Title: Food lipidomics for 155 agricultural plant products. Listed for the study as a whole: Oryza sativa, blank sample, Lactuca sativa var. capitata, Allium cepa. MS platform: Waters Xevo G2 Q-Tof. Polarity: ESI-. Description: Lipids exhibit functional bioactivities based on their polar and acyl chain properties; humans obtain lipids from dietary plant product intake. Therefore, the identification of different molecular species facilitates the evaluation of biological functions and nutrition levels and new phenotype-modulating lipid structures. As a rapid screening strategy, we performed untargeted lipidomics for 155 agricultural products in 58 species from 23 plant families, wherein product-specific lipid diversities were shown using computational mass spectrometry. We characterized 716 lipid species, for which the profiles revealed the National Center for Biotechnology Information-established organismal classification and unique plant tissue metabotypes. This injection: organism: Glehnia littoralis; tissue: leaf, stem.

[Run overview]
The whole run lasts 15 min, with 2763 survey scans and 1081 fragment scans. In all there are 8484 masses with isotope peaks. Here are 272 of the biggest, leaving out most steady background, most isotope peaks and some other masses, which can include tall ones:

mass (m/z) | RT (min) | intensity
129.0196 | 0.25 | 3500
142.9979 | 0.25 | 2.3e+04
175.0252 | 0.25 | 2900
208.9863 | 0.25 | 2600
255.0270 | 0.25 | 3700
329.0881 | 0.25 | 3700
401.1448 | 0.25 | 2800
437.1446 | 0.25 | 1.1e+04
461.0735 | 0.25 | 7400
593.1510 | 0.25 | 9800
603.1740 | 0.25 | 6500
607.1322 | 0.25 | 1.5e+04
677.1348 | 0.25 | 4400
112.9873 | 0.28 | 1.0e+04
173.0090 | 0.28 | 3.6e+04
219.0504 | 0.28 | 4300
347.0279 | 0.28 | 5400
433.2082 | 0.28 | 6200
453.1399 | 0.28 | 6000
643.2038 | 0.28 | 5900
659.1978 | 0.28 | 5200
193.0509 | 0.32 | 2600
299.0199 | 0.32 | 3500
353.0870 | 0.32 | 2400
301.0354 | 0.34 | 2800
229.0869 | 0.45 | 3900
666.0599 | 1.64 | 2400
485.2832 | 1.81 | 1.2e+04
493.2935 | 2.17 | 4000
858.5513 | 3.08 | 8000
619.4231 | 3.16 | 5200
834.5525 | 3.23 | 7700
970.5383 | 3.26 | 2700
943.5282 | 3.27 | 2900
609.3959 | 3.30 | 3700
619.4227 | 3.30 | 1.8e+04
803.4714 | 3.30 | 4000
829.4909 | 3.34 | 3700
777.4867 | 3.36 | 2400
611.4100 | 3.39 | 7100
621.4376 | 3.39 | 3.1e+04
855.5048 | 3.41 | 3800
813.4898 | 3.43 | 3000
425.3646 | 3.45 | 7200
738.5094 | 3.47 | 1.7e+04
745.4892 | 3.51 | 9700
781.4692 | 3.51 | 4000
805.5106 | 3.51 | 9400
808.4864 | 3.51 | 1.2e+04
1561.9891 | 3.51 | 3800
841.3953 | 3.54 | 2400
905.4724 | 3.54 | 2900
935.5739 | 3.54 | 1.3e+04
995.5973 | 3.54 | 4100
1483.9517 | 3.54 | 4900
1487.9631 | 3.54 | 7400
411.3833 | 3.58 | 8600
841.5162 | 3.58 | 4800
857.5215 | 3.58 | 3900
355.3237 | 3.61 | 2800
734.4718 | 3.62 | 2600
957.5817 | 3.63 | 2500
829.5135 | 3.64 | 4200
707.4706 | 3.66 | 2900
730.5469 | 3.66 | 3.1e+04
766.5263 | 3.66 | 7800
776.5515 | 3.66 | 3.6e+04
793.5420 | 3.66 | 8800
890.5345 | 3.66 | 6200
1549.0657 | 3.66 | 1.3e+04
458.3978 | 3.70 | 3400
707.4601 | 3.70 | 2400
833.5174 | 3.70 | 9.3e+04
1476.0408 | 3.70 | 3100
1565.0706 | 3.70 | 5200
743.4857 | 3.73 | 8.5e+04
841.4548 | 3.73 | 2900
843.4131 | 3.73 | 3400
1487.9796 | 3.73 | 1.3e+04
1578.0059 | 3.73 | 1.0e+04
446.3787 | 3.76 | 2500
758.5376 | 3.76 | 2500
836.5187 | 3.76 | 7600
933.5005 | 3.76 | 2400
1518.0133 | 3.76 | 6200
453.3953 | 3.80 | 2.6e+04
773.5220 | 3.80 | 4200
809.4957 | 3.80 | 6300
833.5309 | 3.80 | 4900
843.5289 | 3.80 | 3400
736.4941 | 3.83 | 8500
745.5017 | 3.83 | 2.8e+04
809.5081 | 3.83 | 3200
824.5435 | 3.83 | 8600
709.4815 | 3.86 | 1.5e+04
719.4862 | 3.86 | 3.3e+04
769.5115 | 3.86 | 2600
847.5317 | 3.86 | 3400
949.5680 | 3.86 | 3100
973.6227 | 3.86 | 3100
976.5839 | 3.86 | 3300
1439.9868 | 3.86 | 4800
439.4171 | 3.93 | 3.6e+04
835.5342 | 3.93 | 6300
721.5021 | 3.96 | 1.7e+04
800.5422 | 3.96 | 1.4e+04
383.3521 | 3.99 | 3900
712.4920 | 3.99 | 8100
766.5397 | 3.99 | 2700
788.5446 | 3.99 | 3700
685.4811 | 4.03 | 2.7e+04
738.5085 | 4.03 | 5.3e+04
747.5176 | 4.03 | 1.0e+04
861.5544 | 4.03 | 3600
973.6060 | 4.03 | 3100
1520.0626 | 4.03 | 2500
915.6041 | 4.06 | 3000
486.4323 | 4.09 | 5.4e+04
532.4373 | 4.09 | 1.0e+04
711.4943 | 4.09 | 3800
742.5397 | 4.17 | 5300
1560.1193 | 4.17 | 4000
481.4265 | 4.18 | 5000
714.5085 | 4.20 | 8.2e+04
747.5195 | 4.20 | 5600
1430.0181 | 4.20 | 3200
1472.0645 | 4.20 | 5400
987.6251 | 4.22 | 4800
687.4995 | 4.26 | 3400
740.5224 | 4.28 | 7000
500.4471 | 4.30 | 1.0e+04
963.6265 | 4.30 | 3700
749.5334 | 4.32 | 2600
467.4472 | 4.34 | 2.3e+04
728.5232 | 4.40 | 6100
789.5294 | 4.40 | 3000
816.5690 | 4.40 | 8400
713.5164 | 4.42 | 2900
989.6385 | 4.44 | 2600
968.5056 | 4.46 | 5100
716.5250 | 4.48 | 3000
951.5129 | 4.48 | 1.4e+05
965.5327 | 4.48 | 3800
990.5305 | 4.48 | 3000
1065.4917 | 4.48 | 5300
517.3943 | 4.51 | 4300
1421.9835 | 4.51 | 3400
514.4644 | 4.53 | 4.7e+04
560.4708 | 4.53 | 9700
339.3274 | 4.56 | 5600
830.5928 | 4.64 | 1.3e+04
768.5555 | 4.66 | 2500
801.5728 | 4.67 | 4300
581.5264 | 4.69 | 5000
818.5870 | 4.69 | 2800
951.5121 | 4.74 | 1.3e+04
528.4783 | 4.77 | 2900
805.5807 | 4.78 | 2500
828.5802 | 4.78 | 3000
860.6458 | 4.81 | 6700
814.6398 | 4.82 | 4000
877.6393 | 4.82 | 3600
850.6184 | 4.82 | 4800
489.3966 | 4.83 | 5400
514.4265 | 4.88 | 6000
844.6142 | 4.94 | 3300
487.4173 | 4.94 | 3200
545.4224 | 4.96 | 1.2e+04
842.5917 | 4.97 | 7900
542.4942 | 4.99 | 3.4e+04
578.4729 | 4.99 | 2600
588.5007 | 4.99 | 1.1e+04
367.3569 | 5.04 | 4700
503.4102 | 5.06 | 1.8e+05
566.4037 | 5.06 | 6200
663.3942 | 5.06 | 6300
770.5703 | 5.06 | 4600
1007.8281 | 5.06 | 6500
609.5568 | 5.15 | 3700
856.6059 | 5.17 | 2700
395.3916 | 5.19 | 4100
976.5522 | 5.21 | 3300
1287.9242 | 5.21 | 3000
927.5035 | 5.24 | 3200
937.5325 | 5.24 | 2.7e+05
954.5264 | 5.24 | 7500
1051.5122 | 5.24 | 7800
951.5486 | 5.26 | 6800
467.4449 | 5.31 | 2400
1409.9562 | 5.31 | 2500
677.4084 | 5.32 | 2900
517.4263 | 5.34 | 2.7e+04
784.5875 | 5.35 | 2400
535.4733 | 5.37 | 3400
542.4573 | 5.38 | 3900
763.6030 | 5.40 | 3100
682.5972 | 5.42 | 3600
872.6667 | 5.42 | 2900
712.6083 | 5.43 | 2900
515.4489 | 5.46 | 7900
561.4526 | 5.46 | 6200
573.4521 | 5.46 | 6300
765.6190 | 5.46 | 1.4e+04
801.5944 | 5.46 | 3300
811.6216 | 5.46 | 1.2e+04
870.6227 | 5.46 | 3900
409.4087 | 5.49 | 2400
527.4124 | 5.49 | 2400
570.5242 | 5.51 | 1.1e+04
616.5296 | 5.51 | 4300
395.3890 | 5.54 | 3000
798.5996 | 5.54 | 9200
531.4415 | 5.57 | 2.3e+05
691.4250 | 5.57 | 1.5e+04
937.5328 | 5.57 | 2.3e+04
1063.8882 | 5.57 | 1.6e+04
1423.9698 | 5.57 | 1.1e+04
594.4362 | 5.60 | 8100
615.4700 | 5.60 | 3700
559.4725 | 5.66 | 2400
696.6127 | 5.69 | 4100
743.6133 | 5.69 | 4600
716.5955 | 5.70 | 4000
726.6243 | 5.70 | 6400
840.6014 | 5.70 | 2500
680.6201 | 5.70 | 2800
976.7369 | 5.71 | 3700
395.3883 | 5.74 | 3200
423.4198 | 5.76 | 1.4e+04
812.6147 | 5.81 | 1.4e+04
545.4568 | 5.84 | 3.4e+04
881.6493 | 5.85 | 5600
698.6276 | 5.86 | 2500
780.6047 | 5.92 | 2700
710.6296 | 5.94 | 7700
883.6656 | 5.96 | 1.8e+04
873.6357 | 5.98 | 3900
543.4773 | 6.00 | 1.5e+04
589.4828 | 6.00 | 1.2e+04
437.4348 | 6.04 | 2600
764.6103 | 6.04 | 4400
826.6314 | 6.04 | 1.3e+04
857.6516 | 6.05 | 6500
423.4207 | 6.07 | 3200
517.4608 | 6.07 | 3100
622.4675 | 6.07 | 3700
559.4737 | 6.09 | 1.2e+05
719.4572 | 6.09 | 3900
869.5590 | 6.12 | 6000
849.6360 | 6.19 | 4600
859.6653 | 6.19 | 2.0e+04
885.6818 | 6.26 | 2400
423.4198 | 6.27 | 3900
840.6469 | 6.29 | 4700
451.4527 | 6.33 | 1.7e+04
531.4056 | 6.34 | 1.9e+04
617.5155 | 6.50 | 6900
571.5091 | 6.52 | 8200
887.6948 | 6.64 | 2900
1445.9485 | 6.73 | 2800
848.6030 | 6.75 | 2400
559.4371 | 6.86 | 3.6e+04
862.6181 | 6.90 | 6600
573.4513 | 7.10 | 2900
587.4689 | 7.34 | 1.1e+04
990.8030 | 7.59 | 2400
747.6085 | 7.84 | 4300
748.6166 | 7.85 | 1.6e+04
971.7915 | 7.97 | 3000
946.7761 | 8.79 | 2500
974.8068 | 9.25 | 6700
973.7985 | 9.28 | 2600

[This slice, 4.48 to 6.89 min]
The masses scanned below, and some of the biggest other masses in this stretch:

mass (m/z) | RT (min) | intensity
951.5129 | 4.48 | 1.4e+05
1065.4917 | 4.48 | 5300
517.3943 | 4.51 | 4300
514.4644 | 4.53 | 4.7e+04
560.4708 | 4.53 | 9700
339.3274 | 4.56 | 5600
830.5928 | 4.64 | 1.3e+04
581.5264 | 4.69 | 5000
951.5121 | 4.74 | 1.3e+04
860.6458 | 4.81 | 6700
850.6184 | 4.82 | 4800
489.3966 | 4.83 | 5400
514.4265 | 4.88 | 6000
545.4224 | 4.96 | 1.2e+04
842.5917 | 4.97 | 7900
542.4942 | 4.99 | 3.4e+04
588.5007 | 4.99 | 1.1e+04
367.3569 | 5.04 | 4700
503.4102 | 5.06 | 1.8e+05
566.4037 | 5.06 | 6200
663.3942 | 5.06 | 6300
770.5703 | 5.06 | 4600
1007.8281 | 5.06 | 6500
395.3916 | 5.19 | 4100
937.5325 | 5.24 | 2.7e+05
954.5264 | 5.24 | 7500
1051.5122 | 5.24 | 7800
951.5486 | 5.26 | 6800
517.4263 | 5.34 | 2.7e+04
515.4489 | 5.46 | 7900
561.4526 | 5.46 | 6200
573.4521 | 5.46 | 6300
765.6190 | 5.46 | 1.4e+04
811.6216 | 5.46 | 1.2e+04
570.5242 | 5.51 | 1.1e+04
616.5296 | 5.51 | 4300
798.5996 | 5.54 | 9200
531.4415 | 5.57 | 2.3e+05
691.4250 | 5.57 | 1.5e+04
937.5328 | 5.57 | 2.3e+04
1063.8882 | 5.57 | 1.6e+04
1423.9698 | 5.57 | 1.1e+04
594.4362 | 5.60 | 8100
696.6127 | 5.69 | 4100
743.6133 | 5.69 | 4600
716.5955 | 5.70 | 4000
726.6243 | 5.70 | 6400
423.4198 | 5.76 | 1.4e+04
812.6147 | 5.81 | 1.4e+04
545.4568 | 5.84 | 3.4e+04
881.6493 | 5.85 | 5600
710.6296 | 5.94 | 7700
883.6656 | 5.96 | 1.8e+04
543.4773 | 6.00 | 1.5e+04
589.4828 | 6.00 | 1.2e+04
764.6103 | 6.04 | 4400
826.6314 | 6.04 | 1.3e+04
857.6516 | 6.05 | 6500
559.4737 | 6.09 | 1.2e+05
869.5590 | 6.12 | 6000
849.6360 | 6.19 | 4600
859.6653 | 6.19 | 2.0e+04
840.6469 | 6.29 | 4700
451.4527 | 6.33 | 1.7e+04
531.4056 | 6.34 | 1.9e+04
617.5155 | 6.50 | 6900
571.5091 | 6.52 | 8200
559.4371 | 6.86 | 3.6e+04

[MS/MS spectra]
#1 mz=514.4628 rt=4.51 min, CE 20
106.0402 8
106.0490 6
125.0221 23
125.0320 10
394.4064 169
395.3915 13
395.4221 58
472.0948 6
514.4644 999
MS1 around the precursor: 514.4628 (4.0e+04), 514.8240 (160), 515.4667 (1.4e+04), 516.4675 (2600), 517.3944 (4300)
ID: Composition C34H60NO2-; not identified further. Likely class: Phenols.
Annotated peaks:
  m/z 514.4644 C34H60NO2- (precursor)
  m/z 395.4221 C27H55O-
  m/z 395.3915 C26H51O2-
  m/z 394.4064 C26H52NO-

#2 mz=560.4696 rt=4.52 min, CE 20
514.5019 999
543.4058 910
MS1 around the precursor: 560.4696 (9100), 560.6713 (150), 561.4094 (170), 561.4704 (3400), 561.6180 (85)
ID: Composition C35H62NO4-; not identified further. This ion alone may not settle the call. Some main peaks are unassigned, so the spectrum may be mixed.

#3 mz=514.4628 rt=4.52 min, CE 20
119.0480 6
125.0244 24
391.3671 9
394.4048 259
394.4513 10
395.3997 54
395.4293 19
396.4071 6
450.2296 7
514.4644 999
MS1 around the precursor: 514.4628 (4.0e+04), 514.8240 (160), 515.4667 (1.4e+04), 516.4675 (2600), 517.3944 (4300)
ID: [M-H]- of C34H61NO2; a weak lead is N-[2-(4-hydroxyphenyl)ethyl]hexacosanamide, CCCCCCCCCCCCCCCCCCCCCCCCCC(=O)NCCc1ccc(O)cc1 or something close to it. Likely class: Phenols. This scan alone may not settle the call.
Annotated peaks:
  m/z 514.4644 C34H60NO2- (precursor)
  m/z 394.4048 C26H52NO-

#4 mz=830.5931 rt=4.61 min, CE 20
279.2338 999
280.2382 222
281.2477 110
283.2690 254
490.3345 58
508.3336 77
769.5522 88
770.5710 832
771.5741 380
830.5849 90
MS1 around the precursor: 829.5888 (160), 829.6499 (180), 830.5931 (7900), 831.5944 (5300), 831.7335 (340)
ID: Ion C45H85NO10P-, likely [M+HCOO]- of C44H84NO8P; structure open. Likely class: Glycerophospholipids.
Annotated peaks:
  m/z 830.5849 C45H85NO10P- (precursor)
  m/z 770.5710 C43H81NO8P- (loss of C2H4O2)
  m/z 281.2477 C18H33O2-
  m/z 279.2338 C18H31O2-

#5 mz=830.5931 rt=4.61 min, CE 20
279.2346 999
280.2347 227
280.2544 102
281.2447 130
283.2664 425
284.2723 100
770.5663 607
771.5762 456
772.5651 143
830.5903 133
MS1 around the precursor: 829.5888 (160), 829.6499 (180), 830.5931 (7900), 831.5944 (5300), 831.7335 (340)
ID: The fragments point to phosphatidylcholine: PC 18:0_18:2, C44H84NO8P, [M+HCOO]-.
Annotated peaks:
  m/z 830.5903 C45H85NO10P- (precursor)
  m/z 770.5663 C43H81NO8P- (loss of C2H4O2)
  m/z 279.2346 C18H31O2-

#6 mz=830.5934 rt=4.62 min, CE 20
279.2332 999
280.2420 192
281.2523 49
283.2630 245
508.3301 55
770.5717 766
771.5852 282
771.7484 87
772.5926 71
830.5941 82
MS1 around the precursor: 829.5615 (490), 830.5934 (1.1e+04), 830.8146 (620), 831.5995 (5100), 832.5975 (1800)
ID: The fragments point to phosphatidylcholine: PC 18:0_18:2, C44H84NO8P, [M+HCOO]-. Double-bond positions are not determined.
Annotated peaks:
  m/z 830.5941 C45H85NO10P- (precursor)
  m/z 770.5717 C43H81NO8P- (loss of C2H4O2)
  m/z 508.3301 C28H46NO7-
  m/z 283.2630 C18H35O2-
  m/z 279.2332 C18H31O2-

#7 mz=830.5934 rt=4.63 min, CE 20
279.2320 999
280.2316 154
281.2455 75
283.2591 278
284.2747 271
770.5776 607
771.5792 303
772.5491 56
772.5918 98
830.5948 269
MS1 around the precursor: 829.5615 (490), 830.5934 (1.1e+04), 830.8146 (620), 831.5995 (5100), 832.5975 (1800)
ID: Ion C45H85NO10P-, likely [M+HCOO]- of C44H84NO8P; structure open. Likely class: Glycerophospholipids.
Annotated peaks:
  m/z 830.5948 C45H85NO10P- (precursor)
  m/z 772.5491 C42H79NO9P- (loss of C3H6O)
  m/z 279.2320 C18H31O2-

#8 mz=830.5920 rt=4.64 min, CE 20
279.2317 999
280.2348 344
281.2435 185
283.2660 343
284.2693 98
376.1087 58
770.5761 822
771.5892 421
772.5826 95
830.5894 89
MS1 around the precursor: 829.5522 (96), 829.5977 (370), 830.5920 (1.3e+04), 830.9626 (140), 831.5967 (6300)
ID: Fragments are those of a phosphatidylcholine. Mass fits PC 18:0_18:2, C44H84NO8P, as [M+HCOO]-.
Annotated peaks:
  m/z 830.5894 C45H85NO10P- (precursor)
  m/z 771.5892 C44H84O8P- (loss of CHNO2)
  m/z 283.2660 C18H35O2-
  m/z 279.2317 C18H31O2-

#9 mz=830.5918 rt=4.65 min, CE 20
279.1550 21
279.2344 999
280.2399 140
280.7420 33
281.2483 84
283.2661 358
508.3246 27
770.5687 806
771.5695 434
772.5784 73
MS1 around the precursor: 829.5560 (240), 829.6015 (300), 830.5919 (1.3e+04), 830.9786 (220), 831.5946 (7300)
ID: PC 18:0_18:2, C44H84NO8P, [M+HCOO]-; phosphatidylcholine by its class-specific fragments. Chain lengths come from the fragments; sn-positions and double-bond positions are open.
Annotated peaks:
  m/z 772.5784 C43H83NO8P- (loss of C2H2O2)
  m/z 770.5687 C43H81NO8P- (loss of C2H4O2)
  m/z 283.2661 C18H35O2-
  m/z 281.2483 C18H33O2-
  m/z 279.2344 C18H31O2-

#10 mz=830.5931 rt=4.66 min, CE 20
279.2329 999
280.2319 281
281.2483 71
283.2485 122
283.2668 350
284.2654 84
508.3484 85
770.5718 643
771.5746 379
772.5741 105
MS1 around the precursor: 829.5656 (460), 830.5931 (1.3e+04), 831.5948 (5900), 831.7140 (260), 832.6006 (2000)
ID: The fragments point to phosphatidylcholine: PC 18:0_18:2, C44H84NO8P, [M+HCOO]-. Double-bond positions are not determined.
Annotated peaks:
  m/z 770.5718 C43H81NO8P- (loss of C2H4O2)
  m/z 281.2483 C18H33O2-
  m/z 279.2329 C18H31O2-

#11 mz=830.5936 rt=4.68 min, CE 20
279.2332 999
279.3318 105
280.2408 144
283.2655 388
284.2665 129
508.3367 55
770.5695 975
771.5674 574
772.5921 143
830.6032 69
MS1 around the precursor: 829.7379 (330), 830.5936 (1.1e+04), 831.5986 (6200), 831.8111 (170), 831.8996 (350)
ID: Lipid: PC 18:0_18:2 (C44H84NO8P, [M+HCOO]-).
Annotated peaks:
  m/z 770.5695 C43H81NO8P- (loss of C2H4O2)
  m/z 508.3367 C25H51NO7P-
  m/z 283.2655 C18H35O2-
  m/z 279.2332 C18H31O2-

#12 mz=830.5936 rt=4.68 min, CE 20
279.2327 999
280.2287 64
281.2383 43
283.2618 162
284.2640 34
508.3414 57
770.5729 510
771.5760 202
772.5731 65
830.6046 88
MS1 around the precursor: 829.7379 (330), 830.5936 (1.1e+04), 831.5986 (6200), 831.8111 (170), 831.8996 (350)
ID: phosphatidylcholine; PC 18:0_18:2; C44H84NO8P; [M+HCOO]-.
Annotated peaks:
  m/z 770.5729 C43H81NO8P- (loss of C2H4O2)
  m/z 508.3414 C25H51NO7P-
  m/z 283.2618 C18H35O2-
  m/z 280.2287 C17H30NO2-
  m/z 279.2327 C18H31O2-

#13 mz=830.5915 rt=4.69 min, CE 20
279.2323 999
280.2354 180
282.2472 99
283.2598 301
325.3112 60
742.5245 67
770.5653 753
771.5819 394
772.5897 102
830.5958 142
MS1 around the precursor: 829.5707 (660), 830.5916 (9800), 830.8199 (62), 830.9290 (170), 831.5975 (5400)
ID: Ion C45H85NO10P-, likely [M+HCOO]- of C44H84NO8P; structure open. Likely class: Glycerophospholipids.
Annotated peaks:
  m/z 830.5958 C45H85NO10P- (precursor)
  m/z 770.5653 C43H81NO8P- (loss of C2H4O2)
  m/z 325.3112 C21H41O2-
  m/z 279.2323 C18H31O2-

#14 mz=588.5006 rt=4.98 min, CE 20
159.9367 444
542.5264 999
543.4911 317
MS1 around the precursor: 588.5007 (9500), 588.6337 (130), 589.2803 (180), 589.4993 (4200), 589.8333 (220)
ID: Composition C37H66NO4-; not identified further. This ion alone may not settle the call. Some main peaks are unassigned, so the spectrum may be mixed.

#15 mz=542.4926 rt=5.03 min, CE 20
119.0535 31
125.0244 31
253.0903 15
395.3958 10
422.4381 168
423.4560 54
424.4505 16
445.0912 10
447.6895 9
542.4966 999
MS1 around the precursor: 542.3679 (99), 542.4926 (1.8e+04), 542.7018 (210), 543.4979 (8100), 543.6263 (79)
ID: Appears at about the same time as scan 14, and together they fit one molecule, C36H65NO2, as [M+HCOO]- there and [M-H]- here. [M-H]- of C36H65NO2; probably N-[2-(4-hydroxyphenyl)ethyl]octacosanamide, CCCCCCCCCCCCCCCCCCCCCCCCCCCC(=O)NCCc1ccc(O)cc1 or a near isomer.
Annotated peaks:
  m/z 542.4966 C36H64NO2- (precursor)
  m/z 424.4505 C28H58NO-
  m/z 423.4560 C29H59O-
  m/z 422.4381 C28H56NO-
Structure candidates for C36H65NO2 [M-H]-, most likely first:
  N-[2-(4-hydroxyphenyl)ethyl]octacosanamide, CCCCCCCCCCCCCCCCCCCCCCCCCCCC(=O)NCCc1ccc(O)cc1: 44%
  CCCCCCCCCCCCCCCCCCCCCCCCCCCC(=O)NCCc1cccc(O)c1 (in silico): 7%
  not listed: 49%

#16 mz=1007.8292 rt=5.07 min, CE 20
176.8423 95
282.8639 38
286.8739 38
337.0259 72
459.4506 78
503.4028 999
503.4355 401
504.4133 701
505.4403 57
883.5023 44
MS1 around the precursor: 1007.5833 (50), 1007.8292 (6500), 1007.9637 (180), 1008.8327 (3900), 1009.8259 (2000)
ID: Composition C64H111O8-; not identified further. This ion alone may not settle the call.

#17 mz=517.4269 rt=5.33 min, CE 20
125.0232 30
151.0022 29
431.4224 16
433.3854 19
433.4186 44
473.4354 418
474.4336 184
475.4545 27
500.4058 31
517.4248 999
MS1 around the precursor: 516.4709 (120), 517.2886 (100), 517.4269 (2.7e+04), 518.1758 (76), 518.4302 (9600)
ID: Ion C33H57O4-, likely [M-H]- of C33H58O4; structure open. This scan alone may not settle the call.
Annotated peaks:
  m/z 517.4248 C33H57O4- (precursor)
  m/z 473.4354 C32H57O2- (loss of CO2)
  m/z 433.3854 C32H49-
  m/z 125.0232 C6H5O3-
Structure candidates for C33H58O4 [M-H]-, most likely first:
  CCCCCCCCCCCCCCCCCCCCCCCCCCC(=O)c1c(O)cc(O)cc1O (in silico): 13%
  not listed: 87%

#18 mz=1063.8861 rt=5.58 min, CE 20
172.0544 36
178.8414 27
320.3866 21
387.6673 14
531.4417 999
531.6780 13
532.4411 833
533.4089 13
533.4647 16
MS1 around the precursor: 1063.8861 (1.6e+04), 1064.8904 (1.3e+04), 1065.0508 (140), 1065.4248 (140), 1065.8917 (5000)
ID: Ion formula probably C68H119O8-. This ion alone may not settle the call. Some main peaks are unassigned, so the spectrum may be mixed.

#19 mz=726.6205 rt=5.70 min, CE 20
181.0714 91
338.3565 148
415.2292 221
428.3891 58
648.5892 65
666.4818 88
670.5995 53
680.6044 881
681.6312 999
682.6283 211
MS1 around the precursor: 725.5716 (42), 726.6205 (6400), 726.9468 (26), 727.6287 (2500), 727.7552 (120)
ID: Composition C43H84NO7-; not identified further. Likely class: Sphingolipids. This scan alone may not settle the call.
Annotated peaks:
  m/z 682.6283 C42H84NO5- (loss of CO2)
  m/z 670.5995 C40H80NO6- (loss of C3H4O)
  m/z 648.5892 C41H78NO4- (loss of C2H6O3)
  m/z 181.0714 C6H13O6-

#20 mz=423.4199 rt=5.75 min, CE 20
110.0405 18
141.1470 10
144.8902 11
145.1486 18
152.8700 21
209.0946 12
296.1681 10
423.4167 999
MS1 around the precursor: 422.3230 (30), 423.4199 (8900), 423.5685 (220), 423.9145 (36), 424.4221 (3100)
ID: Composition C28H55O2-; not identified further. This scan alone may not settle the call.

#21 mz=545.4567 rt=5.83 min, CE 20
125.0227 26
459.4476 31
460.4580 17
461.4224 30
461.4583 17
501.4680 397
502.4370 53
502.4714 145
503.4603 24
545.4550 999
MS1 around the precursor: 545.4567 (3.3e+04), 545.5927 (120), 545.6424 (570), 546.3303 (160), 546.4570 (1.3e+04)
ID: Ion C35H61O4-, likely [M-H]- of C35H62O4; structure open. This scan alone may not settle the call.
Annotated peaks:
  m/z 545.4550 C35H61O4- (precursor)
  m/z 501.4680 C34H61O2- (loss of CO2)
Structure candidates for C35H62O4 [M-H]-, most likely first:
  CCCCCCCCCCCCCCCCCCCCCCCCCCCCC(=O)c1c(O)cc(O)cc1O (in silico): 16%
  not listed: 84%

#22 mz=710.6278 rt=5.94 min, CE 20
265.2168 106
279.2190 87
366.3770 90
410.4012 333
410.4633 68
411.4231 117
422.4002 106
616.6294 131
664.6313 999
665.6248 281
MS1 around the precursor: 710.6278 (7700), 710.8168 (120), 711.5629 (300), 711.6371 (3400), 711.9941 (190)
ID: Composition C43H84NO6-; not identified further.

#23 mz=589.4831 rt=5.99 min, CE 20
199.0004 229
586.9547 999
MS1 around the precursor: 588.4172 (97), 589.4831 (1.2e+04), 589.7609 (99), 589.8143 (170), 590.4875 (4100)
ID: Ion formula probably C37H65O5-. This ion alone may not settle the call. Some main peaks are unassigned, so the spectrum may be mixed.

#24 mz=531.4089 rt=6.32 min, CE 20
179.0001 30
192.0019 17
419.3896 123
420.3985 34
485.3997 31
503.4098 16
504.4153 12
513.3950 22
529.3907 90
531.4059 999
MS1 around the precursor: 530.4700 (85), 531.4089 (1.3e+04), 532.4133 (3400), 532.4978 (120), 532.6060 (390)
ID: Ion formula probably C33H55O5-. This scan alone may not settle the call.
Annotated peaks:
  m/z 531.4059 C33H55O5- (precursor)
  m/z 513.3950 C33H53O4- (loss of H2O)
  m/z 503.4098 C32H55O4- (loss of CO)
  m/z 485.3997 C32H53O3- (loss of CH2O2)
  m/z 419.3896 C28H51O2-

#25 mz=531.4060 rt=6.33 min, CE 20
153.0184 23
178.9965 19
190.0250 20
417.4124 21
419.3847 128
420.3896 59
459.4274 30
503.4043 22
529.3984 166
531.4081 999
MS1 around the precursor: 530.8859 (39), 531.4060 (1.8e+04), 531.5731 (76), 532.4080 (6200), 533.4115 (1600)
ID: Ion formula probably C33H55O5-. This scan alone may not settle the call.

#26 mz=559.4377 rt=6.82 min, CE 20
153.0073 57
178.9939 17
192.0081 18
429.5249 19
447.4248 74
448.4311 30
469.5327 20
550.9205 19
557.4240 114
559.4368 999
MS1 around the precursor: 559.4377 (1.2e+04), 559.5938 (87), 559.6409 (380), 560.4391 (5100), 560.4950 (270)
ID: Ion formula probably C35H59O5-. This scan alone may not settle the call.

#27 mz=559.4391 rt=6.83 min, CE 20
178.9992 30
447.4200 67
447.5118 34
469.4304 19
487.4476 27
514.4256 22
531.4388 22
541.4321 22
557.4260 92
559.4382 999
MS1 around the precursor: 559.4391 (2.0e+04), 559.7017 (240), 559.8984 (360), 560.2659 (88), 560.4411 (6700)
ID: Ion formula probably C35H59O5-. This scan alone may not settle the call.

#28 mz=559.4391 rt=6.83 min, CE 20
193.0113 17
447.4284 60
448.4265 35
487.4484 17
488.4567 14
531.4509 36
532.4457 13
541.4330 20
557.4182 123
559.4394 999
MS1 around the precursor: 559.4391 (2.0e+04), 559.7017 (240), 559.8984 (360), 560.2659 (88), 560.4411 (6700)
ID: Composition C35H59O5-; not identified further.

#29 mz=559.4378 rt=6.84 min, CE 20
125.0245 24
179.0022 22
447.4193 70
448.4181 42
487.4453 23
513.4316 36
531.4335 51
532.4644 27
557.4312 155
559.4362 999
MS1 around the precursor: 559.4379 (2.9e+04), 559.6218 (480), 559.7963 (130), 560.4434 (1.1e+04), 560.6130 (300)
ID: Ion formula probably C35H59O5-. This scan alone may not settle the call.

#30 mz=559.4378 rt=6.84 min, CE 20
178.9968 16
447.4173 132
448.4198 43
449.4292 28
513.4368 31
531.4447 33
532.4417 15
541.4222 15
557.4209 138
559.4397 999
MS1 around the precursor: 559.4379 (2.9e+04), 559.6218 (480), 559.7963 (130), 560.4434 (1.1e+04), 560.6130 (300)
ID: Ion formula probably C35H59O5-.

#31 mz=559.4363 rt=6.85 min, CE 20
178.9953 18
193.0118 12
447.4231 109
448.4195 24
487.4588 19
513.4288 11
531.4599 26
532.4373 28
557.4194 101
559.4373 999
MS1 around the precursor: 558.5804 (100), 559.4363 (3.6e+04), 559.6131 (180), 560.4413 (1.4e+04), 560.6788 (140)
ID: Ion formula probably C35H59O5-. This scan alone may not settle the call.

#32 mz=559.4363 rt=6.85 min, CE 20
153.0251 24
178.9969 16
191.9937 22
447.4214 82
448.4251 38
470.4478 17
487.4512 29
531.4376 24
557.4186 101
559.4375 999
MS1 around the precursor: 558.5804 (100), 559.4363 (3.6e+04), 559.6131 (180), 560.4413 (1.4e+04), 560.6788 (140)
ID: Ion formula probably C35H59O5-.
Annotated peaks:
  m/z 559.4375 C35H59O5- (precursor)
  m/z 531.4376 C34H59O4- (loss of CO)
  m/z 487.4512 C33H59O2- (loss of C2O3)
  m/z 447.4214 C30H55O2-

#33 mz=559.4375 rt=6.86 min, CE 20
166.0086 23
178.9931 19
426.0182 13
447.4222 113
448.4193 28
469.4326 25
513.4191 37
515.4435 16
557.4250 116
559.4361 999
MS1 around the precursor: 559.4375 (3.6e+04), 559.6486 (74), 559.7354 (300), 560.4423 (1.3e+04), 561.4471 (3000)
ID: Ion formula probably C35H59O5-.

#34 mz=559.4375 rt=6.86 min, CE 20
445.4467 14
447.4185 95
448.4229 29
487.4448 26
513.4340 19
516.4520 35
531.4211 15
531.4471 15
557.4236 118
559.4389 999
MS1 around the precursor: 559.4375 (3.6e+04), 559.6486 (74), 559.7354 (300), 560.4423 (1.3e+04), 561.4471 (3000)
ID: Ion formula probably C35H59O5-.

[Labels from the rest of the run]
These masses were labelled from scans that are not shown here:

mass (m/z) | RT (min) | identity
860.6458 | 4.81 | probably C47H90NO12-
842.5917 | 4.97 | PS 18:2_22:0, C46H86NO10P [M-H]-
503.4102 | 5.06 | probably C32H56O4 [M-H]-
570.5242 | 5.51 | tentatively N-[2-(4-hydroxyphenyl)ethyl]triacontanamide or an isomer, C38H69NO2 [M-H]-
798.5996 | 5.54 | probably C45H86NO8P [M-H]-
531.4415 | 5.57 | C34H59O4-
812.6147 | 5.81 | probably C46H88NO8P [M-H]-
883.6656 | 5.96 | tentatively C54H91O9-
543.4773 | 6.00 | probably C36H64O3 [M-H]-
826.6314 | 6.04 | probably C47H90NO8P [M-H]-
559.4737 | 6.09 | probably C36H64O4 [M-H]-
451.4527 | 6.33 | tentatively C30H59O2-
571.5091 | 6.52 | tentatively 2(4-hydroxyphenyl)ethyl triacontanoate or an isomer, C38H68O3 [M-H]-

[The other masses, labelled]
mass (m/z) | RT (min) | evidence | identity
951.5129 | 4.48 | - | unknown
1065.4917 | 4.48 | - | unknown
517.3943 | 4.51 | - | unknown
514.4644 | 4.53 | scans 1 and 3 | tentatively N-[2-(4-hydroxyphenyl)ethyl]hexacosanamide or an isomer, C34H61NO2 [M-H]-
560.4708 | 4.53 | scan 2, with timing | probably [M+HCOO]- of the molecule that gives 514.4644 (tentatively N-[2-(4-hydroxyphenyl)ethyl]hexacosanamide or an isomer)
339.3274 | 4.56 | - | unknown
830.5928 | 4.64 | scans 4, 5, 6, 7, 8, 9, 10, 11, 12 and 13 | PC 18:0_18:2, C44H84NO8P [M+HCOO]-
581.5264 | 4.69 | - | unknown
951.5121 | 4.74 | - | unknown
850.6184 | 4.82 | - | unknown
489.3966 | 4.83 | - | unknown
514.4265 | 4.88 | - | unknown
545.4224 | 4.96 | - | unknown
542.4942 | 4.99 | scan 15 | likely N-[2-(4-hydroxyphenyl)ethyl]octacosanamide or an isomer, C36H65NO2 [M-H]-
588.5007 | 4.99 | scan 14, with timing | probably [M+HCOO]- of the molecule that gives 542.4942 (likely N-[2-(4-hydroxyphenyl)ethyl]octacosanamide or an isomer)
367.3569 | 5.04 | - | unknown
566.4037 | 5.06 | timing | probably [M+NO3]- of the molecule that gives 503.4102 (C32H56O4)
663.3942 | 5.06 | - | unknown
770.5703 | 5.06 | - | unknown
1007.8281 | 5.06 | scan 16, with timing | probably [2M-H]- of the molecule that gives 503.4102 (C32H56O4)
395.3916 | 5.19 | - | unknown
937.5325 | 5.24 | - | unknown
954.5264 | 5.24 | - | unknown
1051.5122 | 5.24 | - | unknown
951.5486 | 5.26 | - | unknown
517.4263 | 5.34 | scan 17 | probably C33H58O4 [M-H]-
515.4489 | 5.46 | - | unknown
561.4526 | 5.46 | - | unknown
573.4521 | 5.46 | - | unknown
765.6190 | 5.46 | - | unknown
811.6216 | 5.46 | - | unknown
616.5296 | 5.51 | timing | probably [M+HCOO]- of the molecule that gives 570.5242 (tentatively N-[2-(4-hydroxyphenyl)ethyl]triacontanamide or an isomer)
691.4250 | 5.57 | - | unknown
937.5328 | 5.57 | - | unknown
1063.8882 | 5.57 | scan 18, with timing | probably [2M-H]- of the molecule that gives 531.4415 (C34H60O4)
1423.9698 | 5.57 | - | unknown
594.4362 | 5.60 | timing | probably [M+NO3]- of the molecule that gives 531.4415 (C34H60O4)
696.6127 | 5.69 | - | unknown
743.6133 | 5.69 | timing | probably [M+NO3]- of the molecule that gives 726.6243 (C42H83NO5)
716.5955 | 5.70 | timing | probably [M+Cl]- of the molecule that gives 726.6243 (C42H83NO5)
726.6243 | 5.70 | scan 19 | probably C43H84NO7-, which with 716.5955 and 743.6133 fits [M+HCOO]- of C42H83NO5
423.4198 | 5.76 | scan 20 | probably C28H55O2-
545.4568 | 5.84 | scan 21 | probably C35H62O4 [M-H]-
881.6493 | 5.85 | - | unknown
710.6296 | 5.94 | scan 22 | probably C43H84NO6-
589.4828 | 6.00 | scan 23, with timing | probably [M+HCOO]- of the molecule that gives 543.4773 (C36H64O3)
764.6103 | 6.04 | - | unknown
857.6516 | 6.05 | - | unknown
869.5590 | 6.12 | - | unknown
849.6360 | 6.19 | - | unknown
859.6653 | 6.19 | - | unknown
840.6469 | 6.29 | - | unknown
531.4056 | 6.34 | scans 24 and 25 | tentatively C33H55O5-
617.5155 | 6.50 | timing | probably [M+HCOO]- of the molecule that gives 571.5091 (tentatively 2(4-hydroxyphenyl)ethyl triacontanoate or an isomer)
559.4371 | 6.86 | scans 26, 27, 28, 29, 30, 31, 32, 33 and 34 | tentatively C35H59O5-

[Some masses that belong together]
- At 4.53 min, 2 masses probably come from one molecule, tentatively N-[2-(4-hydroxyphenyl)ethyl]hexacosanamide or an isomer (C34H61NO2): 514.4644 [M-H]- and 560.4708 [M+HCOO]-.
- At 4.99 min, 2 masses probably come from one molecule, likely N-[2-(4-hydroxyphenyl)ethyl]octacosanamide or an isomer (C36H65NO2): 542.4942 [M-H]- and 588.5007 [M+HCOO]-.
- At 5.06 min, 3 masses probably come from one molecule, C32H56O4: 503.4102 [M-H]-, 566.4037 [M+NO3]- and 1007.8281 [2M-H]-.
- At 5.51 min, 2 masses probably come from one molecule, tentatively N-[2-(4-hydroxyphenyl)ethyl]triacontanamide or an isomer (C38H69NO2): 570.5242 [M-H]- and 616.5296 [M+HCOO]-.
- At 5.57 min, 3 masses probably come from one molecule, C34H60O4: 531.4415 [M-H]-, 594.4362 [M+NO3]- and 1063.8882 [2M-H]-.
- At 5.70 min, 3 masses probably come from one molecule, C42H83NO5: 726.6243 [M+HCOO]-, 716.5955 [M+Cl]- and 743.6133 [M+NO3]-.
- At 6.00 min, 2 masses probably come from one molecule, C36H64O3: 543.4773 [M-H]- and 589.4828 [M+HCOO]-.
- At 6.52 min, 2 masses probably come from one molecule, tentatively 2(4-hydroxyphenyl)ethyl triacontanoate or an isomer (C38H68O3): 571.5091 [M-H]- and 617.5155 [M+HCOO]-.